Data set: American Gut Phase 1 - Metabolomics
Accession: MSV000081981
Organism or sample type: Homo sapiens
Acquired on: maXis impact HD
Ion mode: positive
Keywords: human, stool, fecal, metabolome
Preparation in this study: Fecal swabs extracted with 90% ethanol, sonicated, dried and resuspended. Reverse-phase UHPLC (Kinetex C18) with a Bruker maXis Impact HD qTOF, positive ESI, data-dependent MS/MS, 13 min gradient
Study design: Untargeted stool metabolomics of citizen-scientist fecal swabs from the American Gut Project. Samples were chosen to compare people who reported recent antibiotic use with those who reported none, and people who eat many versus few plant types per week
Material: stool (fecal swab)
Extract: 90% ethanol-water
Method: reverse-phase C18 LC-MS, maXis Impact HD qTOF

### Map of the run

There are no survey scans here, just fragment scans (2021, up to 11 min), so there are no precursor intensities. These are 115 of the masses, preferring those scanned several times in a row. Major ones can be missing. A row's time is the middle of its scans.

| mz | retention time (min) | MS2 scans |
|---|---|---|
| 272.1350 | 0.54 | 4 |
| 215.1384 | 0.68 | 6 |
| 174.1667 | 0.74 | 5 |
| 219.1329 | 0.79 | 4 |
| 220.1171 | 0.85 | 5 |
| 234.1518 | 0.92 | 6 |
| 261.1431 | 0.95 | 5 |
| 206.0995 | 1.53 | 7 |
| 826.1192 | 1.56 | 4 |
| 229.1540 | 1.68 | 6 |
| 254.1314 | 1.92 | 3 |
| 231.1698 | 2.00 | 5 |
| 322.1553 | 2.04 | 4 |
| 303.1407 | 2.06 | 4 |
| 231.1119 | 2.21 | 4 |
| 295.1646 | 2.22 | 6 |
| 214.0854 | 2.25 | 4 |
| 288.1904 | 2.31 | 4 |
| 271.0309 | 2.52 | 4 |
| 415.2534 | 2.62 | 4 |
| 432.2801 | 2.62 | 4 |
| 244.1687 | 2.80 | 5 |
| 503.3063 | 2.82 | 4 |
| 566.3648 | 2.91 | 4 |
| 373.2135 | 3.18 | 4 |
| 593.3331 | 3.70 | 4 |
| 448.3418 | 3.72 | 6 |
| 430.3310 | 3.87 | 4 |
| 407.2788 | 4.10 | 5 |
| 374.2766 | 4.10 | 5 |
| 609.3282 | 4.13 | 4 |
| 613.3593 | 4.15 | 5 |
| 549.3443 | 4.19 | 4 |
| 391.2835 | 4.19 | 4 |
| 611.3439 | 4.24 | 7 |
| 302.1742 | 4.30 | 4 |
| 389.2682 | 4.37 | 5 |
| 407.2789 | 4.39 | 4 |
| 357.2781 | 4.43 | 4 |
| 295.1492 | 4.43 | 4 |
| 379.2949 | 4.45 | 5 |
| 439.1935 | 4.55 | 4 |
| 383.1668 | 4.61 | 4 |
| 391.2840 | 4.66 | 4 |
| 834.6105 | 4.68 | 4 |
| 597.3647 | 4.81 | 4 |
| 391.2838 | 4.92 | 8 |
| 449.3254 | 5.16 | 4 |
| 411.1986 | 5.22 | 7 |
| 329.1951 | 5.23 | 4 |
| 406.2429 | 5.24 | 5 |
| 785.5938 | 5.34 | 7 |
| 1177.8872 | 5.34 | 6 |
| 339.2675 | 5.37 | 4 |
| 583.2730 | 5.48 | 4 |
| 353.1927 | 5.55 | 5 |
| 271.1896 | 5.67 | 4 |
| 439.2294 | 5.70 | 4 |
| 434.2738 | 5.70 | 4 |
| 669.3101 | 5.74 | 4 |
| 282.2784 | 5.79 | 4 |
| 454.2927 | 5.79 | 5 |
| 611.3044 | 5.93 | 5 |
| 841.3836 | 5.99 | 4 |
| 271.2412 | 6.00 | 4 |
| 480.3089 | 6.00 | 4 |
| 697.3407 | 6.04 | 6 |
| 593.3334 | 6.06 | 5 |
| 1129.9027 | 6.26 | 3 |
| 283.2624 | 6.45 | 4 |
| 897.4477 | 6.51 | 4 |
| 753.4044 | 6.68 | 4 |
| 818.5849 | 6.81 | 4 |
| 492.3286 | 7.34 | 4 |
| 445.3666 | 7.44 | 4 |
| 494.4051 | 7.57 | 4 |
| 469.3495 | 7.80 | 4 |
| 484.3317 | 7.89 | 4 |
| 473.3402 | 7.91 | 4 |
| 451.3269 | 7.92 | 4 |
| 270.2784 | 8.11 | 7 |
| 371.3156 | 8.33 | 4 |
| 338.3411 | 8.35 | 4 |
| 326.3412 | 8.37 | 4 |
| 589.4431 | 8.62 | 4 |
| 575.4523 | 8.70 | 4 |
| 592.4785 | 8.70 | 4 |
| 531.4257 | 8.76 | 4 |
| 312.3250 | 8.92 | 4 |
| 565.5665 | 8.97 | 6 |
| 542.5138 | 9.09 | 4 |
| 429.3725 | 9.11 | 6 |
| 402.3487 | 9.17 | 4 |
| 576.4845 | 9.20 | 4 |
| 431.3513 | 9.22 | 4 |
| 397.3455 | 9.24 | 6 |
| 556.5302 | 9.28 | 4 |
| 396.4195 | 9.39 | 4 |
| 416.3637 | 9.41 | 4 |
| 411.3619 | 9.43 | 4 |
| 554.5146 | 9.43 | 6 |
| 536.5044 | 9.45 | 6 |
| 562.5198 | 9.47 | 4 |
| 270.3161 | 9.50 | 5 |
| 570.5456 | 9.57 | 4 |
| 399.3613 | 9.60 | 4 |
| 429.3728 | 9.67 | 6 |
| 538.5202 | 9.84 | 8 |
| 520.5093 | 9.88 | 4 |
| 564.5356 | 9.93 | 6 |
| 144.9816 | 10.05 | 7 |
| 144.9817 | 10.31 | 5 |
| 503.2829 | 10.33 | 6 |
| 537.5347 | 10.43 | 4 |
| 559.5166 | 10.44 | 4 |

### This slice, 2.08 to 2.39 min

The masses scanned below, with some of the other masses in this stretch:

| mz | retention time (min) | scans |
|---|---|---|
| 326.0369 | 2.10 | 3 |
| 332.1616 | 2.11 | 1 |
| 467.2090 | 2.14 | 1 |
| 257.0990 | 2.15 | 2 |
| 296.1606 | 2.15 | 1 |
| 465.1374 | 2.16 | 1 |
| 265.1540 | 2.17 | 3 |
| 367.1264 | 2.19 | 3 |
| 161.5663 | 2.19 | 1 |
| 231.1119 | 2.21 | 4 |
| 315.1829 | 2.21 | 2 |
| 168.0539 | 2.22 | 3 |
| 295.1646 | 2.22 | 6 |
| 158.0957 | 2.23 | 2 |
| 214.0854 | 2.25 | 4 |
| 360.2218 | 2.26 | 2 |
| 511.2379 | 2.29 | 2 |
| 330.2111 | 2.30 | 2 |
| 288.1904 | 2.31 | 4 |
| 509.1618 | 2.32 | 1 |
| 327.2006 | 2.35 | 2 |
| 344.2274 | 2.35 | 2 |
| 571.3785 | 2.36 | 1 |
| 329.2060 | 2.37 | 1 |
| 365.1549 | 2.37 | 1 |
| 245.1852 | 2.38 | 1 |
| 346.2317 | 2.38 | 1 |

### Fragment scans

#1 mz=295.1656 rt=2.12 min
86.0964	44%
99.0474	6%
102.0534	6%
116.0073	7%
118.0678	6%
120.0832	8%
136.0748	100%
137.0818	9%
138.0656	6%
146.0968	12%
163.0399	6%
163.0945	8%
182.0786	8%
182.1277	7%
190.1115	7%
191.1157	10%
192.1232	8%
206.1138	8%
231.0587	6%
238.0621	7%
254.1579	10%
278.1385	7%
Tentatively H-Leu-Tyr-OH, CC(C)CC(N)C(=O)NC(Cc1ccc(O)cc1)C(=O)O or a related isomer (C15H22N2O4, [M+H]+). Confidence 0.56. Class: Carboxylic acids and derivatives.
Candidates for C15H22N2O4 [M+H]+, with the chance of each:
- 0.07 H-Leu-Tyr-OH, CC(C)CC(N)C(=O)NC(Cc1ccc(O)cc1)C(=O)O
- 0.07 H-Tyr-Leu-OH, CC(C)CC(NC(=O)C(N)Cc1ccc(O)cc1)C(=O)O
- 0.03 H-Tyr-Ile-OH, CCC(C)C(NC(=O)C(N)Cc1ccc(O)cc1)C(=O)O
- 0.03 Ile-Tyr, CCC(C)C(N)C(=O)NC(Cc1ccc(O)cc1)C(=O)O
- 0.80 none of these
Peaks:
- 86.0964 C5H12N+
- 102.0534 C4H8NO2+
- 136.0748 C8H10NO+
- 137.0818 C5H13O4+
- 146.0968 C10H12N+
- 163.0399 C9H7O3+
- 163.0945 C7H15O4+
- 191.1157 C11H15N2O+
- 192.1232 C8H18NO4+
- 278.1385 C15H20NO4+

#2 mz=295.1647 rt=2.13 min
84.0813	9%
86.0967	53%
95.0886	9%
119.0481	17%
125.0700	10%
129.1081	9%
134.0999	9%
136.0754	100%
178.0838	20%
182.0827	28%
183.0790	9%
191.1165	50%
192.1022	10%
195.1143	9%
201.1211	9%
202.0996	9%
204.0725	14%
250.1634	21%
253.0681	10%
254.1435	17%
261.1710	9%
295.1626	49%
Tentatively H-Leu-Tyr-OH, CC(C)CC(N)C(=O)NC(Cc1ccc(O)cc1)C(=O)O or a related isomer (C15H22N2O4, [M+H]+). Confidence 0.56. Class: Carboxylic acids and derivatives.
Peaks:
- 84.0813 C5H10N+
- 86.0967 C5H12N+
- 119.0481 C8H7O+
- 125.0700 C6H9N2O+
- 136.0754 C8H10NO+
- 183.0790 C13H11O+
- 191.1165 C11H15N2O+
- 192.1022 C11H14NO2+
- 201.1211 C9H17N2O3+
- 295.1626 C15H23N2O4+ (precursor)

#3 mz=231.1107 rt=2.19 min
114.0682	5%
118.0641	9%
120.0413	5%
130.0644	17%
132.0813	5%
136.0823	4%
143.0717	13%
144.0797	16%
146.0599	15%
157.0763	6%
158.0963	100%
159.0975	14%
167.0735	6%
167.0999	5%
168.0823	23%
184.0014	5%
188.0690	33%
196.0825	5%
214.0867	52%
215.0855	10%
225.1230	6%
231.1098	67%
[M+H]+ of C13H14N2O2. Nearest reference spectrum Tetrahydroharman-3-carboxylic acid, CC1NC(C(=O)O)Cc2c1[nH]c1ccccc21; the fit is partial, so an isomer is as likely. Compound class: Alkaloids and derivatives > Harmala alkaloids.
Peaks:
- 118.0641 C8H8N+
- 130.0644 C9H8N+
- 144.0797 C10H10N+
- 146.0599 C9H8NO+
- 158.0963 C11H12N+
- 188.0690 C11H10NO2+
- 214.0867 C13H12NO2+
- 231.1098 C13H15N2O2+ (precursor)

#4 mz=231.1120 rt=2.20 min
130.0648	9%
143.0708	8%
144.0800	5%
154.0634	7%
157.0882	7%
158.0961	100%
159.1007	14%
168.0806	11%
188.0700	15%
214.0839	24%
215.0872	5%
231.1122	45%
Tentative: Tetrahydroharman-3-carboxylic acid (C13H14N2O2, [M+H]+), CC1NC(C(=O)O)Cc2c1[nH]c1ccccc21, or a close isomer. (Harmala alkaloids).
Peaks:
- 130.0648 C9H8N+
- 144.0800 C10H10N+
- 154.0634 C11H8N+
- 158.0961 C11H12N+
- 168.0806 C12H10N+
- 188.0700 C11H10NO2+
- 214.0839 C13H12NO2+
- 231.1122 C13H15N2O2+ (precursor)

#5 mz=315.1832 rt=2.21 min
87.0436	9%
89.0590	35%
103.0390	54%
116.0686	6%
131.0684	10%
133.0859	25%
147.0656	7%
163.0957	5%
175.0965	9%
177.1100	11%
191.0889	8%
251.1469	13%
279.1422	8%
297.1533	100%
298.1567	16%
Probably not a sample metabolite as such: magnesium adduct ion, MgC15H31O3S+. Confidence 0.50.

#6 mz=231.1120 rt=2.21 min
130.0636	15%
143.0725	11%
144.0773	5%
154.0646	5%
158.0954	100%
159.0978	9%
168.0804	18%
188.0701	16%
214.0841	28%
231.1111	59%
Neutral formula C13H14N2O2 ([M+H]+); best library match Tetrahydroharman-3-carboxylic acid, SMILES c1cccc2[nH]c3c(c12)CC(C(=O)O)NC3C. (Alkaloids and derivatives / Harmala alkaloids).
Peaks:
- 130.0636 C9H8N+ indolylmethyl (quinolinium)
- 154.0646 C11H8N+
- 158.0954 C11H12N+
- 168.0804 C12H10N+
- 188.0701 C11H10NO2+
- 214.0841 C13H12NO2+
- 231.1111 C13H15N2O2+ (precursor)

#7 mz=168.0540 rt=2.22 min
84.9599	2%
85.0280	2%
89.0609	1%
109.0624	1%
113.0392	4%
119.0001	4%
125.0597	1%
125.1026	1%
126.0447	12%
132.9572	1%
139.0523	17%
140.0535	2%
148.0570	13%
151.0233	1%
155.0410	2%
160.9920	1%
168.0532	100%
By mass alone: 89.0609 C4H9O2+.

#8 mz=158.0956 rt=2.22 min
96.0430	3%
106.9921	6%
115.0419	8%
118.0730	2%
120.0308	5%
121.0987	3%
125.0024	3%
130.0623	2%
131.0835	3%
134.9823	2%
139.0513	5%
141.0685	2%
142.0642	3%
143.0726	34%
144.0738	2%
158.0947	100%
The ion is C11H12N+. May be an in-source fragment. Confidence 0.92.
Peaks:
- 141.0685 C11H9+
- 142.0642 C10H8N+
- 158.0947 C11H12N+ (precursor)

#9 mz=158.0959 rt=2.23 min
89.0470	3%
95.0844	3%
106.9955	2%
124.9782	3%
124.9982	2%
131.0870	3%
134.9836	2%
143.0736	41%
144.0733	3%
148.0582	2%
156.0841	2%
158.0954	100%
The ion is C11H12N+. May be an in-source fragment. Confidence 1.00.

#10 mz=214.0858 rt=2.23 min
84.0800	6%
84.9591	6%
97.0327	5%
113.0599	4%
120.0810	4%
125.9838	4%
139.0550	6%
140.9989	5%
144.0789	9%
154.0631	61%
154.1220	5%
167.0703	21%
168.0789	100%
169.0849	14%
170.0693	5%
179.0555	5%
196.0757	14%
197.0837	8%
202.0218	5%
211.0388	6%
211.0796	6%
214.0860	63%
Comes out with scan 6, and together they fit one molecule, C13H14N2O2, as [M+H]+ there and [M+H-NH3]+ here. The ion is then C13H12NO2+.
Peaks:
- 139.0550 C11H7+
- 144.0789 C10H10N+
- 154.0631 C11H8N+
- 168.0789 C12H10N+
- 196.0757 C13H10NO+
- 214.0860 C13H12NO2+ (precursor)

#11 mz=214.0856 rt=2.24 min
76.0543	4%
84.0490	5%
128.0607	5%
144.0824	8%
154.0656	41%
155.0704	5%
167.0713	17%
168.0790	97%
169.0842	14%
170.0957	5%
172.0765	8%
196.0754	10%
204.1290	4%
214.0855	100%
Comes out with scan 6, and the two masses fit one molecule, C13H14N2O2, as [M+H]+ there and [M+H-NH3]+ here. So this ion is probably C13H12NO2+.
Candidates for C13H11NO2 [M+H]+, with the chance of each:
- 0.07 5-(1H-indol-3-yl)penta-2,4-dienoic acid, O=C(O)C=CC=Cc1c[nH]c2ccccc12
- 0.05 2-(3H-pyrrolo[1,2-a]indol-3-yl)acetic acid, O=C(O)CC1C=Cn2c1cc1ccccc12
- 0.88 none of these
Peaks:
- 154.0656 C11H8N+
- 168.0790 C12H10N+
- 170.0957 C12H12N+
- 172.0765 C11H10NO+
- 196.0754 C13H10NO+
- 214.0855 C13H12NO2+ (precursor)

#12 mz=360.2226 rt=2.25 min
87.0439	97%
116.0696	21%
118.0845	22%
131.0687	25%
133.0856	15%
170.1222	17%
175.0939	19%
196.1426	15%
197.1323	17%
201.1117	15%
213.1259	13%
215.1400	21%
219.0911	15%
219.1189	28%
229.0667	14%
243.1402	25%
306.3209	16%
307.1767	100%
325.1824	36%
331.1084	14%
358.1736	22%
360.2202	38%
By mass alone: 118.0845 C5H12NO2+, 116.0696 C5H10NO2+, 87.0439 C4H7O2+.

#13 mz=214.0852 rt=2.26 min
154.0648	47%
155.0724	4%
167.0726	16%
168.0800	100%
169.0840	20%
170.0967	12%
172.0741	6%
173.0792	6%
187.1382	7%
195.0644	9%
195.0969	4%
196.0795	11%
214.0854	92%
Comes out with scan 6, and together they fit one molecule, C13H14N2O2, as [M+H]+ there and [M+H-NH3]+ here. So this ion is probably C13H12NO2+.
Candidates for C13H11NO2 [M+H]+, with the chance of each:
- 0.07 5-(1H-indol-3-yl)penta-2,4-dienoic acid, O=C(O)C=CC=Cc1c[nH]c2ccccc12
- 0.05 2-(3H-pyrrolo[1,2-a]indol-3-yl)acetic acid, O=C(O)CC1C=Cn2c1cc1ccccc12
- 0.88 none of these
Peaks:
- 154.0648 C11H8N+
- 168.0800 C12H10N+
- 170.0967 C12H12N+
- 172.0741 C11H10NO+
- 214.0854 C13H12NO2+ (precursor)

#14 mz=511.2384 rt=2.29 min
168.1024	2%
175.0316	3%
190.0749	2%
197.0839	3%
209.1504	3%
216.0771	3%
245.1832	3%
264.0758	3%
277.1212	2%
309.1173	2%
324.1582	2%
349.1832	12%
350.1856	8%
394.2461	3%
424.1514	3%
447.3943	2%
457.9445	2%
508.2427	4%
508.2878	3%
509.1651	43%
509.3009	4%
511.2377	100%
Tentative composition C20H40NaO13+. This ion alone may not settle the call.

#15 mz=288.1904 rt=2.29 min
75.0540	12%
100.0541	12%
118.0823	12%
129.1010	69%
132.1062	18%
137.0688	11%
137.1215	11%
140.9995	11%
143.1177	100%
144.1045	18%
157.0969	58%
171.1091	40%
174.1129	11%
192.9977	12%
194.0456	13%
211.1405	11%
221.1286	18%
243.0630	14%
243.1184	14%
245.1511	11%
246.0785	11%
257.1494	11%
Tentative composition C13H26N3O4+. This scan alone may not settle the call. Confidence 0.79.
Candidates for C13H25N3O4 [M+H]+, with the chance of each:
- 0.11 Leu-Gly-Val, CC(C)CC(N)C(=O)NCC(=O)NC(C(=O)O)C(C)C
- 0.09 Gly-Ile-Val, CCC(C)C(NC(=O)CN)C(=O)NC(C(=O)O)C(C)C
- 0.08 Gly-Leu-Val, CC(C)CC(NC(=O)CN)C(=O)NC(C(=O)O)C(C)C
- 0.03 Gly-Val-Leu, CC(C)CC(NC(=O)C(NC(=O)CN)C(C)C)C(=O)O
- 0.69 none of these
Peaks:
- 75.0540 C2H7N2O+
- 129.1010 C6H13N2O+
- 143.1177 C7H15N2O+
- 157.0969 C7H13N2O2+
- 174.1129 C8H16NO3+
- 221.1286 C12H17N2O2+
- 245.1511 C11H21N2O4+
- 257.1494 C12H21N2O4+

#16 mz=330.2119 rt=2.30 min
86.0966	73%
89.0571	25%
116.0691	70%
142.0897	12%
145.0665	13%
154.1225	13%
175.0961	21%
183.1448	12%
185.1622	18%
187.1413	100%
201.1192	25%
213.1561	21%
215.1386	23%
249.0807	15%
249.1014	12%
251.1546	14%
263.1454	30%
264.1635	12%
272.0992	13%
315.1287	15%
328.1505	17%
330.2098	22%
By mass alone: 116.0691 C5H10NO2+, 86.0966 C5H12N+.

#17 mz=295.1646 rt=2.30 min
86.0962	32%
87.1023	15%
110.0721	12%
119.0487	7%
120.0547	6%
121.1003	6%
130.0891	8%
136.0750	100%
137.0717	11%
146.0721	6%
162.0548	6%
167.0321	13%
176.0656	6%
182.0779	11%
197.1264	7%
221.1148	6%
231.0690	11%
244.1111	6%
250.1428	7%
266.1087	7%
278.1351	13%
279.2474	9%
[M+H]+ of C15H22N2O4; probably H-Leu-Tyr-OH, CC(C)CC(N)C(=O)NC(Cc1ccc(O)cc1)C(=O)O or a near isomer. Confidence 0.73. Class: Carboxylic acids and derivatives.
Candidates for C15H22N2O4 [M+H]+, with the chance of each:
- 0.09 H-Leu-Tyr-OH, CC(C)CC(N)C(=O)NC(Cc1ccc(O)cc1)C(=O)O
- 0.05 H-Tyr-Leu-OH, CC(C)CC(NC(=O)C(N)Cc1ccc(O)cc1)C(=O)O
- 0.04 H-Tyr-Ile-OH, CCC(C)C(NC(=O)C(N)Cc1ccc(O)cc1)C(=O)O
- 0.82 none of these
Peaks:
- 86.0962 C5H12N+
- 119.0487 C8H7O+
- 121.1003 C9H13+
- 136.0750 C8H10NO+
- 137.0717 C7H9N2O+
- 162.0548 C9H8NO2+
- 167.0321 C8H7O4+
- 197.1264 C10H17N2O2+
- 221.1148 C13H17O3+
- 250.1428 C14H20NO3+
- 278.1351 C15H20NO4+

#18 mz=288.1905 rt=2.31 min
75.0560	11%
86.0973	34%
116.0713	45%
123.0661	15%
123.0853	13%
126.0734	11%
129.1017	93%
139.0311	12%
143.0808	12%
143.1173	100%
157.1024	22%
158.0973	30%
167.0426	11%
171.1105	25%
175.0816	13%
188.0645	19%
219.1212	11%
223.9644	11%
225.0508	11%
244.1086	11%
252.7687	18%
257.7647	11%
Tentative composition C13H26N3O4+. This scan alone may not settle the call. Confidence 0.79.
Candidates for C13H25N3O4 [M+H]+, with the chance of each:
- 0.11 Leu-Gly-Val, CC(C)CC(N)C(=O)NCC(=O)NC(C(=O)O)C(C)C
- 0.09 Gly-Ile-Val, CCC(C)C(NC(=O)CN)C(=O)NC(C(=O)O)C(C)C
- 0.08 Gly-Leu-Val, CC(C)CC(NC(=O)CN)C(=O)NC(C(=O)O)C(C)C
- 0.03 Gly-Val-Leu, CC(C)CC(NC(=O)C(NC(=O)CN)C(C)C)C(=O)O
- 0.69 none of these
Peaks:
- 75.0560 C2H7N2O+
- 86.0973 C5H12N+
- 116.0713 C5H10NO2+
- 123.0661 C4H11O4+
- 129.1017 C6H13N2O+
- 143.0808 C6H11N2O2+
- 143.1173 C7H15N2O+
- 158.0973 C11H12N+
- 188.0645 C6H10N3O4+

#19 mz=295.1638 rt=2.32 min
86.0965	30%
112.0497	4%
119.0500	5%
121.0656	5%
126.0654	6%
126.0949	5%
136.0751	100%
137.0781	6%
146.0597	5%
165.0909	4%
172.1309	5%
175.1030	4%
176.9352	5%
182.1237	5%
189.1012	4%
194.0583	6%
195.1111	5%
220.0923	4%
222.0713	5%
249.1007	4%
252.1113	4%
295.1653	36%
C15H23N2O4+; most likely C15H22N2O4 as [M+H]+. No structure assigned. Confidence 0.96. Class: Carboxylic acids and derivatives.
Peaks:
- 86.0965 C5H12N+
- 119.0500 C8H7O+
- 121.0656 C8H9O+
- 136.0751 C8H10NO+
- 146.0597 C9H8NO+
- 165.0909 C10H13O2+
- 189.1012 C11H13N2O+
- 195.1111 C10H15N2O2+
- 295.1653 C15H23N2O4+ (precursor)

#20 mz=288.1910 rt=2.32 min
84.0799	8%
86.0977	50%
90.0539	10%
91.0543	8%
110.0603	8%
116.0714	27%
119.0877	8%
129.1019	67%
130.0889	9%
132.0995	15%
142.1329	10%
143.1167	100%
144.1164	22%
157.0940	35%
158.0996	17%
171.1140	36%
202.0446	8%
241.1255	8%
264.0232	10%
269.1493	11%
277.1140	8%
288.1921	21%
C13H26N3O4+; most likely C13H25N3O4 as [M+H]+. No structure assigned. Confidence 0.77.
Candidates for C13H25N3O4 [M+H]+, with the chance of each:
- 0.22 Gly-Ile-Val, CCC(C)C(NC(=O)CN)C(=O)NC(C(=O)O)C(C)C
- 0.16 Gly-Leu-Val, CC(C)CC(NC(=O)CN)C(=O)NC(C(=O)O)C(C)C
- 0.05 Gly-Val-Leu, CC(C)CC(NC(=O)C(NC(=O)CN)C(C)C)C(=O)O
- 0.57 none of these
Peaks:
- 84.0799 C5H10N+
- 86.0977 C5H12N+
- 90.0539 C3H8NO2+
- 91.0543 C7H7+
- 110.0603 C6H8NO+
- 116.0714 C5H10NO2+
- 129.1019 C6H13N2O+
- 142.1329 C7H16N3+
- 143.1167 C7H15N2O+
- 288.1921 C13H26N3O4+ (precursor)

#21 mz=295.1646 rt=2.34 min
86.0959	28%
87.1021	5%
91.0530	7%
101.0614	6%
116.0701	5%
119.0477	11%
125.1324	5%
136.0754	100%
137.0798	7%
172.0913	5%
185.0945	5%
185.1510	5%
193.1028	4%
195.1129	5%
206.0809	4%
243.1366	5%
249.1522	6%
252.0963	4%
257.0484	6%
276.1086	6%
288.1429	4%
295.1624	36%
Tentatively H-Tyr-Ile-OH, CCC(C)C(NC(=O)C(N)Cc1ccc(O)cc1)C(=O)O or a related isomer (C15H22N2O4, [M+H]+). Confidence 0.56. Class: Carboxylic acids and derivatives.
Peaks:
- 86.0959 C5H12N+
- 91.0530 C7H7+
- 116.0701 C5H10NO2+
- 119.0477 C8H7O+
- 125.1324 C9H17+
- 136.0754 C8H10NO+
- 185.0945 C13H13O+
- 195.1129 C10H15N2O2+
- 206.0809 C11H12NO3+
- 295.1624 C15H23N2O4+ (precursor)

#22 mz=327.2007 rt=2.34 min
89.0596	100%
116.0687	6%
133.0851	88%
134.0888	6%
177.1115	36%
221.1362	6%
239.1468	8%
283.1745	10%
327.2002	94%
The ion is C14H31O8+. Confidence 1.00. Class: Organooxygen compounds.
Peaks:
- 89.0596 C4H9O2+
- 133.0851 C6H13O3+
- 177.1115 C8H17O4+
- 221.1362 C10H21O5+
- 239.1468 C10H23O6+
- 283.1745 C12H27O7+
- 327.2002 C14H31O8+ (precursor)

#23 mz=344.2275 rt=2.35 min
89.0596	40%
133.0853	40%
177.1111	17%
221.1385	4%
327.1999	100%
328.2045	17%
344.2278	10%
heptaethylene glycol, OCCOCCOCCOCCOCCOCCOCCO; C14H30O8, [M+NH4]+. No standard was run. Confidence 0.97. Class: Organooxygen compounds.
Candidates for C14H30O8 [M+NH4]+, with the chance of each:
- 0.97 heptaethylene glycol, OCCOCCOCCOCCOCCOCCOCCO
- 0.03 none of these
Peaks:
- 89.0596 C4H9O2+
- 133.0853 C6H13O3+
- 177.1111 C8H17O4+
- 327.1999 C14H31O8+
- 344.2278 C14H34NO8+ (precursor)

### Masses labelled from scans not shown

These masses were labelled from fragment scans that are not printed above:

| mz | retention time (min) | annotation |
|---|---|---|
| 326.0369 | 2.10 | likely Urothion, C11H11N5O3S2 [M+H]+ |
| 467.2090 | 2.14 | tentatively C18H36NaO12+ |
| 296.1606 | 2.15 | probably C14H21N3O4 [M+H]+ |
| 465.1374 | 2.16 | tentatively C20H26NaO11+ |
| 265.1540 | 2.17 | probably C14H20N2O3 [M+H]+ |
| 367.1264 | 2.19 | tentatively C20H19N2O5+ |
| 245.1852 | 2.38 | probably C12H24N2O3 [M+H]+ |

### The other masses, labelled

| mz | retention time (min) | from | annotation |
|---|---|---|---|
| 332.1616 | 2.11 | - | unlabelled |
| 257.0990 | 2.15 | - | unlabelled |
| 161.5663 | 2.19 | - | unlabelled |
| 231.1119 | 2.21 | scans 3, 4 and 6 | putatively Tetrahydroharman-3-carboxylic acid, C13H14N2O2 [M+H]+ |
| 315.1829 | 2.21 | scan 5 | probably a magnesium adduct ion |
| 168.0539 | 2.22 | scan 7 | unlabelled |
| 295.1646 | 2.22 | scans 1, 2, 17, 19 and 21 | likely H-Leu-Tyr-OH or an isomer, C15H22N2O4 [M+H]+ |
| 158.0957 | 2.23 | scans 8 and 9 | C11H12N+ |
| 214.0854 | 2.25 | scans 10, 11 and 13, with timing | probably [M+H-NH3]+ of the molecule that gives 231.1119 (putatively Tetrahydroharman-3-carboxylic acid) |
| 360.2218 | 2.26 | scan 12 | unlabelled |
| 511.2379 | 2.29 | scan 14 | tentatively C20H40NaO13+ |
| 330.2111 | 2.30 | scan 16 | unlabelled |
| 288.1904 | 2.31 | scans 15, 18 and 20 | probably C13H25N3O4 [M+H]+ |
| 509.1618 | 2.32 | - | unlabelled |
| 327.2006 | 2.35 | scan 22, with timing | probably [M+H]+ of the molecule that gives 344.2274 (heptaethylene glycol), usually a lab contaminant |
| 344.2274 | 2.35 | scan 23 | heptaethylene glycol, C14H30O8 [M+NH4]+, usually a lab contaminant |
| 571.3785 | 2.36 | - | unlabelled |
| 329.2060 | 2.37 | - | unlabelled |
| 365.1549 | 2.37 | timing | probably [M+K]+ of the molecule that gives 344.2274 (heptaethylene glycol), usually a lab contaminant |
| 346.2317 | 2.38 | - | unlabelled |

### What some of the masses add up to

- At 2.21 min, 2 masses probably come from one molecule, putatively Tetrahydroharman-3-carboxylic acid (C13H14N2O2): 231.1119 [M+H]+ and 214.0854 [M+H-NH3]+.
- At 2.35 min, 3 masses probably come from one molecule, heptaethylene glycol (C14H30O8), usually a lab contaminant: 344.2274 [M+NH4]+, 327.2006 [M+H]+ and 365.1549 [M+K]+.